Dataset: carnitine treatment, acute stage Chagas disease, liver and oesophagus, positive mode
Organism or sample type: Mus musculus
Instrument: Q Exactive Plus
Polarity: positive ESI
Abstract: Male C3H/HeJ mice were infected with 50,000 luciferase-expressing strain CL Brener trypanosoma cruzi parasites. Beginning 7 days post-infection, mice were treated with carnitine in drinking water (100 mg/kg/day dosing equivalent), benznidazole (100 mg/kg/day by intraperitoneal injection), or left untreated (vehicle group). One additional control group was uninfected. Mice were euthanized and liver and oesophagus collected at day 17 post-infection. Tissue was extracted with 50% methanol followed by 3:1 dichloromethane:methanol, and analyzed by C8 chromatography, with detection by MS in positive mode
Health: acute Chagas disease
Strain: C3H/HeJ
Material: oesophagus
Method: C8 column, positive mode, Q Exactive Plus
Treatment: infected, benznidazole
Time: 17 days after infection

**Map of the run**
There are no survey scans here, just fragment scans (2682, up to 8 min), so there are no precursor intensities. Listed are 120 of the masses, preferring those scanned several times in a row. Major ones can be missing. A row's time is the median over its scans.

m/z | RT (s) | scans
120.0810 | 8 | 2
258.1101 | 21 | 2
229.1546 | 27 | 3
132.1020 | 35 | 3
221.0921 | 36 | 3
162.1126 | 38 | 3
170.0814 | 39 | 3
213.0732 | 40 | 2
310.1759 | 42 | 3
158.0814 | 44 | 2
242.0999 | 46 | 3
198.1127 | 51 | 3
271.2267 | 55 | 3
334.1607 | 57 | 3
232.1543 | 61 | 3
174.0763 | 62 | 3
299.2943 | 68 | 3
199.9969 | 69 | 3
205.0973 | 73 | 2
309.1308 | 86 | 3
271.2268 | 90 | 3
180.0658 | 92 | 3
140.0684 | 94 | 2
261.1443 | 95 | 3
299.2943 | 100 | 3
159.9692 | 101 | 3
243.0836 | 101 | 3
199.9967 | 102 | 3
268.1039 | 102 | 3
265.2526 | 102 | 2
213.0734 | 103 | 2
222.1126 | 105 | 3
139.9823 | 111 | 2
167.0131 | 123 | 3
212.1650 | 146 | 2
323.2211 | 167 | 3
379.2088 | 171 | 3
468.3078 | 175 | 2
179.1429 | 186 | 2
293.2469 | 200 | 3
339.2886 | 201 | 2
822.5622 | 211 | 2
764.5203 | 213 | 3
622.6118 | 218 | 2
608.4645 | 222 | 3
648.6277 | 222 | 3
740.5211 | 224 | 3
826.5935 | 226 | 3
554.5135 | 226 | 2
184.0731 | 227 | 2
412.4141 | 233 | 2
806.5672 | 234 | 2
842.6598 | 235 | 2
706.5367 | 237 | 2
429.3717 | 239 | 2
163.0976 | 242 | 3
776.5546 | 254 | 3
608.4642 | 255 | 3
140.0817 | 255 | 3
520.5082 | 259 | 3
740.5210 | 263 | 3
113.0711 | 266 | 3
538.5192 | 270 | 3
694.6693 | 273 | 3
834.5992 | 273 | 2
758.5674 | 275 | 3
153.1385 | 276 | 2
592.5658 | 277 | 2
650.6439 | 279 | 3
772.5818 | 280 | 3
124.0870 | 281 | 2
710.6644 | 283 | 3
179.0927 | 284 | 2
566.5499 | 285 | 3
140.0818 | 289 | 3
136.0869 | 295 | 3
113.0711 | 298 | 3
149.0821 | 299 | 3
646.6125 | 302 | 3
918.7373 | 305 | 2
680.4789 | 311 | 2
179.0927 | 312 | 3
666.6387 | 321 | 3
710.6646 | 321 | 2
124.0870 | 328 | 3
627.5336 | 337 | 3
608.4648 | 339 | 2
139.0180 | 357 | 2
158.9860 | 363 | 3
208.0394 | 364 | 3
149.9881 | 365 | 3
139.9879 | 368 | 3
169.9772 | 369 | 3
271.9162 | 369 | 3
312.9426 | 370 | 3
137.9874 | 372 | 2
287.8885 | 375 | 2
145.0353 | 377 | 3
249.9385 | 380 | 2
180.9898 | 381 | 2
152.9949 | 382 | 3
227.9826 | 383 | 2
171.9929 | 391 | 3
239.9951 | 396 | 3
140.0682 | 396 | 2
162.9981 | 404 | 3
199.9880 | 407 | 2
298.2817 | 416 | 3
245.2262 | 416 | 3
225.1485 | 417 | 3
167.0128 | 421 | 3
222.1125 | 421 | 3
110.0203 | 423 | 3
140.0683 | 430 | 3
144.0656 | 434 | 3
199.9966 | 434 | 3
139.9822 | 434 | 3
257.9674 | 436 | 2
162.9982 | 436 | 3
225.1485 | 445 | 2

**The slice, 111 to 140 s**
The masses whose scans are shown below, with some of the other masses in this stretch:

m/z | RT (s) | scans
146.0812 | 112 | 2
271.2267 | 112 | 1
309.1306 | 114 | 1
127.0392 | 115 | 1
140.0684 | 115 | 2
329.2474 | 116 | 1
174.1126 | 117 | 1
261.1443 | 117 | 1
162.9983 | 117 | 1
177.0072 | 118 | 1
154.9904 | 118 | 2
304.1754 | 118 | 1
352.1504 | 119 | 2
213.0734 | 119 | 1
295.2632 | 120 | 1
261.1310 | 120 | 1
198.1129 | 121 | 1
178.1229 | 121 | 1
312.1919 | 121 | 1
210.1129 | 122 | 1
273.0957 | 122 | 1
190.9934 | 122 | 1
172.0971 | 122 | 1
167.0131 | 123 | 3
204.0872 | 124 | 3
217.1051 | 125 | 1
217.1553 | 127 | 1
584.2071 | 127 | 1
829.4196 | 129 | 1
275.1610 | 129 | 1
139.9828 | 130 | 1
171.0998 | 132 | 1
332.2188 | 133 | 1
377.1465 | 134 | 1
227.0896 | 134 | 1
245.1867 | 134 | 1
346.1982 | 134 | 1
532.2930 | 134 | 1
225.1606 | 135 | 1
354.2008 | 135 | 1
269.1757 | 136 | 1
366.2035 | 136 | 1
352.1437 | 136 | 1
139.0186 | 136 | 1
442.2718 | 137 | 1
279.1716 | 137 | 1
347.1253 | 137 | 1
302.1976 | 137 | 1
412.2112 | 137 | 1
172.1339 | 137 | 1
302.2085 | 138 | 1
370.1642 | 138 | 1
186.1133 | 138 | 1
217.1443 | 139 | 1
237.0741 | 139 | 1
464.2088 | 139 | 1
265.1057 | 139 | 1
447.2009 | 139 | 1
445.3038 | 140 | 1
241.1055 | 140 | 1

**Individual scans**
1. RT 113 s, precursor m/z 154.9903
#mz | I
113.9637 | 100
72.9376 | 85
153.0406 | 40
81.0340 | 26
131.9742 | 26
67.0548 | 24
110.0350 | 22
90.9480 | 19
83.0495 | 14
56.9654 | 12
Probably not a sample metabolite as such: iron adduct ion, FeC4H7N2O+. Estimated probability 0.94.

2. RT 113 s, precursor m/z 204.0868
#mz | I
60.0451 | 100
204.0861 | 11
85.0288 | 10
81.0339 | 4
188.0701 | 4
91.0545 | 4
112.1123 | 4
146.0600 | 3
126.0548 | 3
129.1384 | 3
The ion is C8H14NO5+. Another ion of the same compound would help confirm this. Estimated probability 0.90.

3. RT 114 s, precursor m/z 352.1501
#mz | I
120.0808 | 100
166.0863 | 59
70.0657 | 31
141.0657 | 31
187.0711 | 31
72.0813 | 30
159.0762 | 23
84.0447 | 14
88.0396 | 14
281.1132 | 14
[M+H]+ of C16H21N3O6; a weak lead is Ala-Asp-Phe, CC(N)C(=O)NC(CC(=O)O)C(=O)NC(Cc1ccccc1)C(=O)O or something close to it. Estimated probability 0.65.

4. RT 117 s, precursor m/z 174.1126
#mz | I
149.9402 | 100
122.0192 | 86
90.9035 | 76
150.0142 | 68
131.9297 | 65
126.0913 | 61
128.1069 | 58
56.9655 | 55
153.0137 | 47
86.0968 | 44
Neutral losses: CH2O2 to 128.1069. Ion formula probably C8H16NO3+. This scan alone may not settle the call. Much of the strong signal is not assigned to this ion.

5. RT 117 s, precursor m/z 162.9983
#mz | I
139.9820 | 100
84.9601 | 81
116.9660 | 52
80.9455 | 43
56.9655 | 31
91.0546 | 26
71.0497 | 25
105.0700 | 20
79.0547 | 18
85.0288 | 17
Reads as inorganic or metal-containing ion. This scan alone may not settle the call. Estimated probability 0.78.

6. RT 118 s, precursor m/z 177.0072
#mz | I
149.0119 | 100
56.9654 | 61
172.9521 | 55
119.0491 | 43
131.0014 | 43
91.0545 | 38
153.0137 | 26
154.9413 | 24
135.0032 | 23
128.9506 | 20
Probably not a sample metabolite as such: iron adduct ion, FeC2H9N4O2+. Estimated probability 0.94.

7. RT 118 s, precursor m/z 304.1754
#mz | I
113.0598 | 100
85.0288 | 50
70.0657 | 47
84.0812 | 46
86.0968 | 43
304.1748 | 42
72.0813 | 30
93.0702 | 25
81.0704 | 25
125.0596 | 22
[M+H]+ of CAR 7:1;O2, C14H25NO6 (rule-based lipid annotation).

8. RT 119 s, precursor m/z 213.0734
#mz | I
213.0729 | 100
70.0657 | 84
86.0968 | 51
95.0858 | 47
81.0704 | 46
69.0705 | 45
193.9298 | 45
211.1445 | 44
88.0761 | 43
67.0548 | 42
Low-mass fragments fit 81.0704 C6H9+, 70.0657 C4H8N+, 69.0705 C5H9+, 67.0548 C5H7+. Possible markers: 70.0657 (proline immonium). Formula: undetermined. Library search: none.

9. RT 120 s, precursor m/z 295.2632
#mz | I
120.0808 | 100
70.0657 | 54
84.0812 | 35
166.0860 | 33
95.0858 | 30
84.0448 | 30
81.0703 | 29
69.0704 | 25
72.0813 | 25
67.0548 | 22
Low-mass fragments fit 95.0858 C7H11+, 84.0812 C5H10N+, 84.0448 C4H6NO+, 81.0703 C6H9+, 70.0657 C4H8N+. Possible markers: 84.0812 (lysine or pipecolate immonium), 84.0448 (glutamate or glutamine fragment), 70.0657 (proline immonium). Formula: undetermined. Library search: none.

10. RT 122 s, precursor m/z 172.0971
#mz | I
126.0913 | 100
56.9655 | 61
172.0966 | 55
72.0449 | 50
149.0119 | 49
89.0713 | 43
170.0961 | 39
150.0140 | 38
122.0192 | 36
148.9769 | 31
Neutral losses: CH2O2 to 126.0913. Ion formula probably C8H14NO3+. This scan alone may not settle the call.

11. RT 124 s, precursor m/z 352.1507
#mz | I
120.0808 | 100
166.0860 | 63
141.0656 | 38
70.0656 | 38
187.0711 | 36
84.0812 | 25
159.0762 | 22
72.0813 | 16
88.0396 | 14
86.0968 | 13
[M+H]+ of C16H21N3O6; a weak lead is Ala-Asp-Phe, CC(N)C(=O)NC(CC(=O)O)C(=O)NC(Cc1ccccc1)C(=O)O or something close to it. Estimated probability 0.66.

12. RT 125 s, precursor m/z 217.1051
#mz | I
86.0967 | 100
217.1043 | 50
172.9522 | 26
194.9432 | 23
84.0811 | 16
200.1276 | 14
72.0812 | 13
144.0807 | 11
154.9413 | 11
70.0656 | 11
Reads as inorganic or metal-containing ion. This scan alone may not settle the call. Estimated probability 0.75.

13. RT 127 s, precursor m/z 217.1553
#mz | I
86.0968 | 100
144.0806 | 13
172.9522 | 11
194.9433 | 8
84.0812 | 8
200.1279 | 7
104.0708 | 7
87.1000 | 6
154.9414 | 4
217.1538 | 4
Ion C10H21N2O3+, likely [M+H]+ of C10H20N2O3; structure open. Estimated probability 0.95.

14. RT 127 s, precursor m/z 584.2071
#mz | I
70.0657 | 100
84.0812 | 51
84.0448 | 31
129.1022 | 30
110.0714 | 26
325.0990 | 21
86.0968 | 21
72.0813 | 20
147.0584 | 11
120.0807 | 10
Peaks explained: 84.0812 C5H10N+, 70.0657 C4H8N+. Ion formula probably C21H38N5O10S2+. Estimated probability 0.59.
Ranked candidates for C21H37N5O10S2 [M+H]+:
CC(C)(CO)C(O)C(=O)NCCC(=O)NCCSSCC(NC(=O)CCC(N)C(=O)O)C(=O)NCC(=O)O (in silico): 0.16
something else: 0.84

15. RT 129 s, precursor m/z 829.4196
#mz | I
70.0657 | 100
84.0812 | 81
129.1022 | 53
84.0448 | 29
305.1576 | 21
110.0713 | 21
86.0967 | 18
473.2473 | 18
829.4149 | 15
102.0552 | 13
Low-mass fragments fit 110.0713 C5H8N3+, 86.0967 C5H12N+, 84.0812 C5H10N+, 84.0448 C4H6NO+, 70.0657 C4H8N+. Possible markers: 110.0713 (histidine immonium), 86.0967 (leucine or isoleucine immonium), 84.0812 (lysine or pipecolate immonium). Formula: undetermined. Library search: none.

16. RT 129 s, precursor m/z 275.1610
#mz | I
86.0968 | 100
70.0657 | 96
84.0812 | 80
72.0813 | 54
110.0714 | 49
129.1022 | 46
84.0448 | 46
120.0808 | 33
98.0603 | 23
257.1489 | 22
Ion C12H23N2O5+, likely [M+H]+ of C12H22N2O5; structure open. Estimated probability 0.96. Likely class: Carboxylic acids and derivatives.

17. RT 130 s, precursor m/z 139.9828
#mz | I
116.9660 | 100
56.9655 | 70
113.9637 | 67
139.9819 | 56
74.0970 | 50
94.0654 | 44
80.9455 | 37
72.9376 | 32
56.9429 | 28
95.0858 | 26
Reads as inorganic or metal-containing ion. This scan alone may not settle the call. Estimated probability 0.78.

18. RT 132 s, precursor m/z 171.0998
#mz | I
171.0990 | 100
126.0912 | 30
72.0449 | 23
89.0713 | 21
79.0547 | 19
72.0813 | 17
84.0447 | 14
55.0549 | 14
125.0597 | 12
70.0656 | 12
Formula: undetermined. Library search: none.

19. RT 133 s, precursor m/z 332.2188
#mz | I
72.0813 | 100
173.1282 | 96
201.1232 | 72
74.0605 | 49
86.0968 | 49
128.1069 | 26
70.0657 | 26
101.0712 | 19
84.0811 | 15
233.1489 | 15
Ion C15H30N3O5+, likely [M+H]+ of C15H29N3O5; structure open. Estimated probability 0.95.
Ranked candidates for C15H29N3O5 [M+H]+:
Thr-Val-Leu, CC(C)CC(NC(=O)C(NC(=O)C(N)C(C)O)C(C)C)C(=O)O: 0.20
Thr-Val-Ile, CCC(C)C(NC(=O)C(NC(=O)C(N)C(C)O)C(C)C)C(=O)O: 0.14
something else: 0.66

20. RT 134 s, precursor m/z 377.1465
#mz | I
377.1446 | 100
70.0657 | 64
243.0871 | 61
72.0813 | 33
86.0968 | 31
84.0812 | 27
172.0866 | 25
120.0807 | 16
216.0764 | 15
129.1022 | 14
Peaks explained: 172.0866 C10H10N3+, 120.0807 C8H10N+, 86.0968 C5H12N+, 84.0812 C5H10N+, 72.0813 C4H10N+, 70.0657 C4H8N+. [M+H]+ of C17H20N4O6, probably Riboflavin, Cc1cc2nc3c(=O)[nH]c(=O)nc-3n(CC(O)C(O)C(O)CO)c2cc1C. Estimated probability 0.87. Likely class: Pteridines and derivatives.
Ranked candidates for C17H20N4O6 [M+H]+:
Riboflavin, Cc1cc2nc3c(=O)[nH]c(=O)nc-3n(CC(O)C(O)C(O)CO)c2cc1C: 0.87
something else: 0.13

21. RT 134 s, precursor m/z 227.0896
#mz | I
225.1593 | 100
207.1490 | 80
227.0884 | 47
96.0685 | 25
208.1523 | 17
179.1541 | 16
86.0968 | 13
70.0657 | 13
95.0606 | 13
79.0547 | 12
Low-mass fragments fit 95.0606 C5H7N2+, 70.0657 C4H8N+. Formula: undetermined. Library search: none.

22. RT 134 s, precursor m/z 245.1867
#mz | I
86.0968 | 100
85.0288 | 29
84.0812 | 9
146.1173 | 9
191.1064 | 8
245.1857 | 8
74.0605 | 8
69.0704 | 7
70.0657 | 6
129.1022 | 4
Ion C12H25N2O3+, likely [M+H]+ of C12H24N2O3; structure open. Estimated probability 0.80. Likely class: Carboxylic acids and derivatives.

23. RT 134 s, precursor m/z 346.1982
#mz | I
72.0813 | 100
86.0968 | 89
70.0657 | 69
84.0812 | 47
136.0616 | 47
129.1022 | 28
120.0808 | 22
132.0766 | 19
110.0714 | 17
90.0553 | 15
Ion formula probably C15H28N3O6+. Estimated probability 0.69.

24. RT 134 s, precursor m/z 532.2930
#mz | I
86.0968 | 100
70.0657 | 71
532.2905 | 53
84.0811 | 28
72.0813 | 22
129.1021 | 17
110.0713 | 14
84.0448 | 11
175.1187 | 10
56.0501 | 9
Low-mass fragments fit 110.0713 C5H8N3+, 86.0968 C5H12N+, 84.0811 C5H10N+, 72.0813 C4H10N+, 70.0657 C4H8N+. Possible markers: 84.0811 (lysine or pipecolate immonium), 70.0657 (proline immonium). Formula: undetermined. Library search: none.

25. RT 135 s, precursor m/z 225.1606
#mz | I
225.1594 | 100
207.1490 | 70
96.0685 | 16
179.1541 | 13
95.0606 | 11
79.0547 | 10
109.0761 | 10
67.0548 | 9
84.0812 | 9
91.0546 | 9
Fragments: 207.1490 C12H19N2O+, 179.1541 C11H19N2+, 95.0606 C5H7N2+. Ion C12H21N2O2+, likely [M+H]+ of C12H20N2O2; structure open. Estimated probability 0.72.

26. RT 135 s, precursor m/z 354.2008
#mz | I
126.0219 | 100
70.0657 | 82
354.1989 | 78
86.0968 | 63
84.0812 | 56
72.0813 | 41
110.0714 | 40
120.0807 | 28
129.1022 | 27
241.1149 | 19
Elutes with scan 19, and the two masses fit one molecule, C15H29N3O5, as [M+H]+ there and [M+Na]+ here. So this ion is probably C15H29N3NaO5+.

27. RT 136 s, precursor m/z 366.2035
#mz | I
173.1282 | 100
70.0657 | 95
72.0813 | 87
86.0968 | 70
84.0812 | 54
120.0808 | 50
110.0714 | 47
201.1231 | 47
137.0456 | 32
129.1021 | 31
Assigned ions: 173.1282 C8H17N2O2+, 120.0808 C8H10N+, 86.0968 C5H12N+, 84.0812 C5H10N+, 72.0813 C4H10N+, 70.0657 C4H8N+. [M+H]+ of C18H27N3O5; a weak lead is Ser-Ile-Phe, CCC(C)C(NC(=O)C(N)CO)C(=O)NC(Cc1ccccc1)C(=O)O or something close to it. Estimated probability 0.51. Likely class: Polypeptides.

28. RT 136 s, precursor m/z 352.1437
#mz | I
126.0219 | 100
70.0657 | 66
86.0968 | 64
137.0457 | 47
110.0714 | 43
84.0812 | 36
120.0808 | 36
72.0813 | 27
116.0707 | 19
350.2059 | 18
Low-mass fragments fit 120.0808 C8H10N+, 110.0714 C5H8N3+, 86.0968 C5H12N+, 84.0812 C5H10N+, 70.0657 C4H8N+. Possible markers: 120.0808 (phenylalanine immonium), 110.0714 (histidine immonium), 86.0968 (leucine or isoleucine immonium). Ranked ion formulas (unconfirmed): C15H22N5O3S+ 0.39. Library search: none.

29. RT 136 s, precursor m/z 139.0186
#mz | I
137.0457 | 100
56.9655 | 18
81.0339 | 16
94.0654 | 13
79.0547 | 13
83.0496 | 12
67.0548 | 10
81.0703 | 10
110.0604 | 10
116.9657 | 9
Reads as inorganic or metal-containing ion. This scan alone may not settle the call. Estimated probability 0.67.

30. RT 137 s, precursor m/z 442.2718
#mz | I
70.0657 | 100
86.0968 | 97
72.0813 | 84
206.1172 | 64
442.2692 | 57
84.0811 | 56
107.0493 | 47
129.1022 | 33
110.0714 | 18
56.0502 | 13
Peaks explained: 206.1172 C12H16NO2+, 107.0493 C7H7O+, 86.0968 C5H12N+, 84.0811 C5H10N+, 72.0813 C4H10N+, 70.0657 C4H8N+. Ion C25H36N3O4+, likely [M+H]+ of C25H35N3O4; structure open. Estimated probability 0.81. Likely class: Phenols.
Ranked candidates for C25H35N3O4 [M+H]+:
NCCCCN(CCCNC(=O)CCc1ccc(O)cc1)C(=O)CCc1ccc(O)cc1 (in silico): 0.09
O=C(CCc1ccc(O)cc1)NCCCCNCCCNC(=O)CCc1ccc(O)cc1 (in silico): 0.05
something else: 0.86

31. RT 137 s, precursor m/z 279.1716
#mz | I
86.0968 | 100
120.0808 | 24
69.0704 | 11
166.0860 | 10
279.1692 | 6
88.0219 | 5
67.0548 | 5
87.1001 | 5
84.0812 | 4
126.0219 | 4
Level 3: C15H22N2O3 | [M+H]+ | H-Leu-Phe-OH or isomer | CC(C)CC(N)C(=O)NC(Cc1ccccc1)C(=O)O. (Organic acids and derivatives > Carboxylic acids and derivatives)

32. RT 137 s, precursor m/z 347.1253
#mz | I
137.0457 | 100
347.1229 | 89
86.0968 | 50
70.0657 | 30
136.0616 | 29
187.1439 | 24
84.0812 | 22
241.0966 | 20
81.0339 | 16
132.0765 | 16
Low-mass fragments fit 86.0968 C5H12N+, 84.0812 C5H10N+, 81.0339 C5H5O+, 70.0657 C4H8N+. Possible markers: 86.0968 (leucine or isoleucine immonium), 84.0812 (lysine or pipecolate immonium), 70.0657 (proline immonium). Formula: undetermined. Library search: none.

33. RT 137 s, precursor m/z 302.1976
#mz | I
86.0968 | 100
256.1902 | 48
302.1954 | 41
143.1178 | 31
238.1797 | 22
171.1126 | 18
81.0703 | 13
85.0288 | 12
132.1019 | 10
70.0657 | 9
Assigned ions: 256.1902 C14H26NO3+, 238.1797 C14H24NO2+, 86.0968 C5H12N+. Ion C15H28NO5+, likely [M+H]+ of C15H27NO5; structure open. Estimated probability 0.72.

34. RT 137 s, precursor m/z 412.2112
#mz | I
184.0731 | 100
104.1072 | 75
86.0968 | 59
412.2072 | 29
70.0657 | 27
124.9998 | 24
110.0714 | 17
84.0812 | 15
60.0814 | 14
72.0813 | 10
Tentatively the lipid LPC 9:1;O (C17H34NO8P, [M+H]+). Estimated probability 0.73.

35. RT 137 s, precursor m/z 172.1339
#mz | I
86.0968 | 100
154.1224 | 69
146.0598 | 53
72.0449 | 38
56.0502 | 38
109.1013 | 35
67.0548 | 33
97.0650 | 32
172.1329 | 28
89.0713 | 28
Ion formula probably C9H18NO2+. Estimated probability 0.76.

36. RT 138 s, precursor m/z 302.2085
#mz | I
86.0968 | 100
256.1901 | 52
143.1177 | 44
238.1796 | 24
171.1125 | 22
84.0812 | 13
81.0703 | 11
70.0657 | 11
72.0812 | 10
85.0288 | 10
Ion formula probably C14H28N3O4+. This scan alone may not settle the call. Estimated probability 0.70.

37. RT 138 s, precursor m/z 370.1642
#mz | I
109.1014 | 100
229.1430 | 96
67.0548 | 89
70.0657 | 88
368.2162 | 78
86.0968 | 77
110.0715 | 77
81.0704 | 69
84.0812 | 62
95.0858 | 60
Ion formula probably C14H29NO8P+. This scan alone may not settle the call. Estimated probability 0.83.

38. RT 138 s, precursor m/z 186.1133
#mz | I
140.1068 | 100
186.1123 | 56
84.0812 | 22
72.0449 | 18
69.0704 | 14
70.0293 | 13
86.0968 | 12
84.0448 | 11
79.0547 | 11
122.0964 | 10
Peaks explained: 140.1068 C8H14NO+, 84.0812 C5H10N+, 72.0449 C3H6NO+, 69.0704 C5H9+. The ion is C9H16NO3+. Estimated probability 1.00.

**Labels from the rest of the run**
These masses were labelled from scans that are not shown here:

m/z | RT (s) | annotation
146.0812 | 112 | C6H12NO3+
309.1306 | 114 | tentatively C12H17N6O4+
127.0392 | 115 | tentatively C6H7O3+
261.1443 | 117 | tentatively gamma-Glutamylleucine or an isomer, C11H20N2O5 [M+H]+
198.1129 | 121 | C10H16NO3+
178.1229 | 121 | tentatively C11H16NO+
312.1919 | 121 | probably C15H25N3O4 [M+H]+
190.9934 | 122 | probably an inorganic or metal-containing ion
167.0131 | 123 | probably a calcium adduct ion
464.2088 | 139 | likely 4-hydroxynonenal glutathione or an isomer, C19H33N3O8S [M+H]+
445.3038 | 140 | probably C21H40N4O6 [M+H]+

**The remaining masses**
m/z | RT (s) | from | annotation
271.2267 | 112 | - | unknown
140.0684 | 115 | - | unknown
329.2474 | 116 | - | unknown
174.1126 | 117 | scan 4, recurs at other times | tentatively C8H16NO3+ (the spectrum may be mixed) (perhaps background, or a peak's tail)
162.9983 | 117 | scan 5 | probably an inorganic or metal-containing ion
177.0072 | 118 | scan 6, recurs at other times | probably an iron adduct ion (perhaps background, or a peak's tail)
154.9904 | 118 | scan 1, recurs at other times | probably an iron adduct ion (perhaps background, or a peak's tail)
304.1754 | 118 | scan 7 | CAR 7:1;O2, C14H25NO6 [M+H]+
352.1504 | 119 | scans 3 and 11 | tentatively Ala-Asp-Phe or an isomer, C16H21N3O6 [M+H]+
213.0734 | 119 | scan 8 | unknown
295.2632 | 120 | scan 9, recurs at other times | unknown (perhaps background, or a peak's tail)
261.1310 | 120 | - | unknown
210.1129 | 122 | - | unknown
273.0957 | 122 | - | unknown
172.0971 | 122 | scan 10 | tentatively C8H14NO3+
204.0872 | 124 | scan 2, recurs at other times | probably C8H14NO5+ (perhaps background, or a peak's tail)
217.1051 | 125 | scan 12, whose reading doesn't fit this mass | unknown
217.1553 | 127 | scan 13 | probably C10H20N2O3 [M+H]+
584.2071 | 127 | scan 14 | tentatively C21H38N5O10S2+
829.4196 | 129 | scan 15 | unknown
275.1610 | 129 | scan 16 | probably C12H22N2O5 [M+H]+
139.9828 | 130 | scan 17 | probably an inorganic or metal-containing ion
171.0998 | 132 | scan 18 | unknown
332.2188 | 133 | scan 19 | probably C15H29N3O5 [M+H]+
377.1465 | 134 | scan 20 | likely Riboflavin, C17H20N4O6 [M+H]+
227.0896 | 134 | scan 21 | unknown
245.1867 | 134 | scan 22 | probably C12H24N2O3 [M+H]+
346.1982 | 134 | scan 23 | tentatively C15H28N3O6+
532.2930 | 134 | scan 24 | unknown
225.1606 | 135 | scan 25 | probably C12H20N2O2 [M+H]+
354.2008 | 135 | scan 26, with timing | probably [M+Na]+ of the molecule that gives 332.2188 (C15H29N3O5)
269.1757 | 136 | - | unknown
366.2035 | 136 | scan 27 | tentatively Ser-Ile-Phe or an isomer, C18H27N3O5 [M+H]+
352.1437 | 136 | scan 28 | unknown
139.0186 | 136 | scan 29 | probably an inorganic or metal-containing ion
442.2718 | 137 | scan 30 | probably C25H35N3O4 [M+H]+
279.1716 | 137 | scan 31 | tentatively H-Leu-Phe-OH or an isomer, C15H22N2O3 [M+H]+
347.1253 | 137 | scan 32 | unknown
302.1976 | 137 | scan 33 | probably C15H27NO5 [M+H]+
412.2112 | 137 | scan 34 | tentatively LPC 9:1;O, C17H34NO8P [M+H]+
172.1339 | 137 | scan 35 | tentatively C9H18NO2+
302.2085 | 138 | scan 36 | tentatively C14H28N3O4+
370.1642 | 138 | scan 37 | tentatively C14H29NO8P+
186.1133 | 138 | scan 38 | C9H16NO3+
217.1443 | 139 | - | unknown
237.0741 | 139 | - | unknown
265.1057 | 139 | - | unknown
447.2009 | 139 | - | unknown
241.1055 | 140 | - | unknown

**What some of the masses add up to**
- At 133 s, 2 masses probably come from one molecule, C15H29N3O5: 332.2188 [M+H]+ and 354.2008 [M+Na]+.